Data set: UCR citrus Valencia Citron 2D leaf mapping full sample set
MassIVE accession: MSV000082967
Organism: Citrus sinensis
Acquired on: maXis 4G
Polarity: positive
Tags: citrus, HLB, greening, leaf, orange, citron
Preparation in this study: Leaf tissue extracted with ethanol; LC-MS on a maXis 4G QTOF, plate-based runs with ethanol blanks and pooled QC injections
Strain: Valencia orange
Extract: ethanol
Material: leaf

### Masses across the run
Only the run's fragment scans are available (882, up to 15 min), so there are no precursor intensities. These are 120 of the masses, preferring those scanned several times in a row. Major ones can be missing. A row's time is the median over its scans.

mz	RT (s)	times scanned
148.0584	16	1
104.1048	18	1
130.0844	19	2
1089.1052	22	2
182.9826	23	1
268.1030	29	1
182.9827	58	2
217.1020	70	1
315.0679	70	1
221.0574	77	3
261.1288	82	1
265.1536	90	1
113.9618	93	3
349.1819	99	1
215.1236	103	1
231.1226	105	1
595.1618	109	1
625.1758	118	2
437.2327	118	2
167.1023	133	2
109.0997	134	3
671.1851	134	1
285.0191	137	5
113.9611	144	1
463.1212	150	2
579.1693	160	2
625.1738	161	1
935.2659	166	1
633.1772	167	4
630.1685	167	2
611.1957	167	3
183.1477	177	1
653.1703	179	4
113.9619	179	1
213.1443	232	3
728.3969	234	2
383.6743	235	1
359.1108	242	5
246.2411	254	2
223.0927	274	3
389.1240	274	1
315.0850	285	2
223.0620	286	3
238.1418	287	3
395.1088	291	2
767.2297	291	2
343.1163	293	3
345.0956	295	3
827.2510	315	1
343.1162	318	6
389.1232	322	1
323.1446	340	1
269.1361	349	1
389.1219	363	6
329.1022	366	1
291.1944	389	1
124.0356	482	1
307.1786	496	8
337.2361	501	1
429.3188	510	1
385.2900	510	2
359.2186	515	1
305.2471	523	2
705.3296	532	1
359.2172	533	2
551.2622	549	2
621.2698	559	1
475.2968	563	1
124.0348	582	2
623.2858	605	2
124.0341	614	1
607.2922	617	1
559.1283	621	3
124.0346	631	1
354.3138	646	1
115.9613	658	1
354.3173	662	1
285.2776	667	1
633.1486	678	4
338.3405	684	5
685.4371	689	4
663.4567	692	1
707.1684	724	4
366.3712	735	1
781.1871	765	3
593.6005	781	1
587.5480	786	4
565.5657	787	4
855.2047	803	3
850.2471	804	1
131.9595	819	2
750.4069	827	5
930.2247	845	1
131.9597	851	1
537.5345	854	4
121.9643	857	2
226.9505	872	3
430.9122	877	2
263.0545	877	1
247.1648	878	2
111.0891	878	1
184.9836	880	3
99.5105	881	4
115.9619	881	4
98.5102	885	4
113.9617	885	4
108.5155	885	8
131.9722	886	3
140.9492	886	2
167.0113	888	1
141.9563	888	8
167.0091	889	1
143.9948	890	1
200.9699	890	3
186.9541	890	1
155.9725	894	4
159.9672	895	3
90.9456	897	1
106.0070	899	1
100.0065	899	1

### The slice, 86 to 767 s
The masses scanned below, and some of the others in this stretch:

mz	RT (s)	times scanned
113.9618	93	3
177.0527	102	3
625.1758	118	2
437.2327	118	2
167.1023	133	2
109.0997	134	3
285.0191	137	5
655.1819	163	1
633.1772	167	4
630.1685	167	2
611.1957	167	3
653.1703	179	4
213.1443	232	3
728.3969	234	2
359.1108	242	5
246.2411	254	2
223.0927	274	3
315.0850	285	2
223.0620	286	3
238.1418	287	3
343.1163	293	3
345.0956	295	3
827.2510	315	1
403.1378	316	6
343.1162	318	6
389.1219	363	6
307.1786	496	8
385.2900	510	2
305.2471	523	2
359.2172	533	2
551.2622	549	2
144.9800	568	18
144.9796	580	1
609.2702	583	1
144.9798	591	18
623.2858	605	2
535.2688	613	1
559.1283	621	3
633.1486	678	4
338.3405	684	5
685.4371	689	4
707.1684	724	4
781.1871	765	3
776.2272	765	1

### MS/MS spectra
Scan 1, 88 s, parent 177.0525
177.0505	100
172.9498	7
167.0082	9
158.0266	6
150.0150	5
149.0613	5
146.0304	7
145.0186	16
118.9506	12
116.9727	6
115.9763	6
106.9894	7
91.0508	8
Best ion formula, uncertain: C8H10NaO3+. May be an in-source fragment.

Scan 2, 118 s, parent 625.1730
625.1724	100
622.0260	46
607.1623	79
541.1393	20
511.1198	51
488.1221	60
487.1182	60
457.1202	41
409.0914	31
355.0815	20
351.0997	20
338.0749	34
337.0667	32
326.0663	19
The ion is C28H33O16+. This scan alone may not settle the call. (p = 0.98).
Peak formulas, by exact mass: m/z 625.1724 C28H33O16+ (precursor) | m/z 607.1623 C28H31O15+ | m/z 511.1198 C26H23O11+ | m/z 487.1182 C24H23O11+ | m/z 457.1202 C16H25O15+ | m/z 355.0815 C19H15O7+

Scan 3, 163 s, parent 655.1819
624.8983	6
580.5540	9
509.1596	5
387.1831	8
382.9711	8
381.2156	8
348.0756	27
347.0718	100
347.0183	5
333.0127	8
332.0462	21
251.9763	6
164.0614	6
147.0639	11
Best ion formula, uncertain: C29H35O17+. (p = 0.55).
Peak formulas, by exact mass: m/z 509.1596 C24H29O12+ | m/z 382.9711 C10H7O16+ | m/z 147.0639 C6H11O4+

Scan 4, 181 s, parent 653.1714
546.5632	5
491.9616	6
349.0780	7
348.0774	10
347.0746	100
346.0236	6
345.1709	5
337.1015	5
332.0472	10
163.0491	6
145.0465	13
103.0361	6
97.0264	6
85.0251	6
Ion C29H33O17+, likely [M+H]+ of C29H32O17; structure open. (p = 0.77).
Peak formulas, by exact mass: m/z 347.0746 C17H15O8+ | m/z 345.1709 C20H25O5+

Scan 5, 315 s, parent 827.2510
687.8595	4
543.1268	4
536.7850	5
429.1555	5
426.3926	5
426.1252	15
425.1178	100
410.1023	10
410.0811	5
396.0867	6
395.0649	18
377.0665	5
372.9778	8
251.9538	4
Tentatively Nobiletin, COc1ccc(-c2cc(=O)c3c(OC)c(OC)c(OC)c(OC)c3o2)cc1OC or a related isomer (C21H22O8, [2M+Na]+). This ion alone may not settle the call. (p = 0.57)

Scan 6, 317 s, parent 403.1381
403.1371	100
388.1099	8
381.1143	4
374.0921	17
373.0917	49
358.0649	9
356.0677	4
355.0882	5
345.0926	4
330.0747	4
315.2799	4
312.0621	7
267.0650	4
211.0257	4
Comes out with scan 5, and together they fit one molecule, C21H22O8, as [2M+Na]+ there and [M+H]+ here. Tentatively Nobiletin, COc1ccc(-c2cc(=O)c3c(OC)c(OC)c(OC)c(OC)c3o2)cc1OC or a related isomer (C21H22O8, [M+H]+). (p = 0.56). Class: Flavonoids.
Peak formulas, by exact mass: m/z 403.1371 C21H23O8+ (precursor) | m/z 373.0917 C19H17O8+ | m/z 267.0650 C16H11O4+
Possible structures for C21H22O8 [M+H]+ (probability): Nobiletin, COc1ccc(-c2cc(=O)c3c(OC)c(OC)c(OC)c(OC)c3o2)cc1OC 0.16 | Hexamethylquercetagetin, COc1ccc(-c2oc3cc(OC)c(OC)c(OC)c3c(=O)c2OC)cc1OC 0.04 | COc1ccc(OC)c(-c2cc(=O)c3c(OC)c(OC)c(OC)c(OC)c3o2)c1 0.03 | none of these 0.77

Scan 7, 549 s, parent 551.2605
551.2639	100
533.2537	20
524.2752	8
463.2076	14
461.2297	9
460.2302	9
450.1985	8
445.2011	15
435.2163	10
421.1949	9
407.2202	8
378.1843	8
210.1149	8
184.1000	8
No annotation.

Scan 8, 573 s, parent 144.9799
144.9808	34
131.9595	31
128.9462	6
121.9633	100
Likely inorganic or metal-containing ion. This scan alone may not settle the call. (p = 0.78)

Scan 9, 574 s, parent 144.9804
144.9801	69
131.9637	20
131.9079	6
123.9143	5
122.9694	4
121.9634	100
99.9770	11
Likely inorganic or metal-containing ion. (p = 0.80)

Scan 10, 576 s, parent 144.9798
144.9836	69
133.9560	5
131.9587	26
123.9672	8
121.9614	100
Likely inorganic or metal-containing ion. This scan alone may not settle the call. (p = 0.70)

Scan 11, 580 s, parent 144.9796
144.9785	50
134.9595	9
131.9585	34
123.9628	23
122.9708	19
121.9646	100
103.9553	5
Likely inorganic or metal-containing ion. This scan alone may not settle the call. (p = 0.68)

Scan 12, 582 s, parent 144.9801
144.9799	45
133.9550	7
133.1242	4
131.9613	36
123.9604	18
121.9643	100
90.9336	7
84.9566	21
Best ion formula, uncertain: C2H7ClO3P+. This scan alone may not settle the call. Some main peaks are unassigned, so the spectrum may be mixed.

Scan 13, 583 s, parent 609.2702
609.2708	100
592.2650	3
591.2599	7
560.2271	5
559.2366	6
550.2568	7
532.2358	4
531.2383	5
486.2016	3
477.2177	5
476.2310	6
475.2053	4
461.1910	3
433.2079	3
Best ion formula, uncertain: C35H37N4O6+. (p = 0.79).
Peak formulas, by exact mass: m/z 609.2708 C35H37N4O6+ (precursor) | m/z 591.2599 C35H35N4O5+ | m/z 559.2366 C34H31N4O4+ | m/z 531.2383 C33H31N4O3+ | m/z 477.2177 C31H29N2O3+ | m/z 476.2310 C31H30N3O2+ | m/z 461.1910 C28H29O6+

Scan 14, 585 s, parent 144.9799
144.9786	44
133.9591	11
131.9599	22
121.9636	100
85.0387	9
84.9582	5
Likely inorganic or metal-containing ion. This scan alone may not settle the call. (p = 0.65)

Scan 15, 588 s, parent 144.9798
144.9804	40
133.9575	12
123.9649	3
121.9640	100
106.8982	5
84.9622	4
Likely inorganic or metal-containing ion. This scan alone may not settle the call. (p = 0.70)

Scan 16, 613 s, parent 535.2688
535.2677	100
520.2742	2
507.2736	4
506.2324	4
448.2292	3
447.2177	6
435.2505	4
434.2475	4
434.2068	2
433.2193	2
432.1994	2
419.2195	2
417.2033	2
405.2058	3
Precursor loses CO to 507.2736.

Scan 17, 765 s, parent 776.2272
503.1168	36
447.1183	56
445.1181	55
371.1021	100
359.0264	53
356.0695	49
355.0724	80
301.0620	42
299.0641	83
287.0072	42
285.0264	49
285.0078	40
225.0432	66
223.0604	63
Likely siloxane background ion. This scan alone may not settle the call. (p = 0.93)

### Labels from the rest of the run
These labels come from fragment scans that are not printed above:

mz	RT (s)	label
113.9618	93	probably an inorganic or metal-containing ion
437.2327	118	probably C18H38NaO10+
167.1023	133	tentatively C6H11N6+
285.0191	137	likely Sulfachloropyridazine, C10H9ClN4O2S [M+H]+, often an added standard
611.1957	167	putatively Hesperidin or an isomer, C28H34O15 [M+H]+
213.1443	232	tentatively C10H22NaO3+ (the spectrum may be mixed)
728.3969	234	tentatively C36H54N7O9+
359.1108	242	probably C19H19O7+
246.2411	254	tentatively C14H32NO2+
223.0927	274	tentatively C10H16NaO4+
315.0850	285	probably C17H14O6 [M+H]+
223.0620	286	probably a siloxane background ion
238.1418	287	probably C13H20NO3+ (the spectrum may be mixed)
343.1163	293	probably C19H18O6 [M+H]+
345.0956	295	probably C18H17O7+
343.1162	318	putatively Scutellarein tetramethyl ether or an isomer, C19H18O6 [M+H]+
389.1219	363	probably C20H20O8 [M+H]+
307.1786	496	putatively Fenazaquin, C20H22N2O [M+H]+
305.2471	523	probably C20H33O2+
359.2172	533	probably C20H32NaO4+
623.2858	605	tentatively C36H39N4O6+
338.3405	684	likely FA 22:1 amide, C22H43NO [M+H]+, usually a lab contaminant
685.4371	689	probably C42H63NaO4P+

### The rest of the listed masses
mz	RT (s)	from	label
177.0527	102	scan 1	tentatively C8H10NaO3+
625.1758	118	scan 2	probably C28H33O16+
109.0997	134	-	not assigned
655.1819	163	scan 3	tentatively C29H35O17+
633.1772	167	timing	probably [M+Na]+ of the molecule that gives 611.1957 (putatively Hesperidin or an isomer)
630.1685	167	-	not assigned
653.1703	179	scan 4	probably C29H32O17 [M+H]+
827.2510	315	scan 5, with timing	probably [2M+Na]+ of the molecule that gives 403.1378 (tentatively Nobiletin or an isomer)
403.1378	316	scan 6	tentatively Nobiletin or an isomer, C21H22O8 [M+H]+
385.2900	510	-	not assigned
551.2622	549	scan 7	not assigned
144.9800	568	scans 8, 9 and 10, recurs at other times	probably an inorganic or metal-containing ion (perhaps background, or a peak's tail)
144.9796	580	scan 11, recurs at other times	probably an inorganic or metal-containing ion (perhaps background, or a peak's tail)
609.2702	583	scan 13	tentatively C35H37N4O6+
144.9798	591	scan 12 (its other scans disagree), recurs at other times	tentatively C2H7ClO3P+ (the spectrum may be mixed) (perhaps background, or a peak's tail)
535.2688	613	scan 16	not assigned
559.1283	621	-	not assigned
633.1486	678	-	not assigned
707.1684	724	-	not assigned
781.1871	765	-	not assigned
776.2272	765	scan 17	probably a siloxane background ion

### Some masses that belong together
- At 167 s, 2 masses probably come from one molecule, putatively Hesperidin or an isomer (C28H34O15): 611.1957 [M+H]+ and 633.1772 [M+Na]+.
- At 316 s, 2 masses probably come from one molecule, tentatively Nobiletin or an isomer (C21H22O8): 403.1378 [M+H]+ and 827.2510 [2M+Na]+.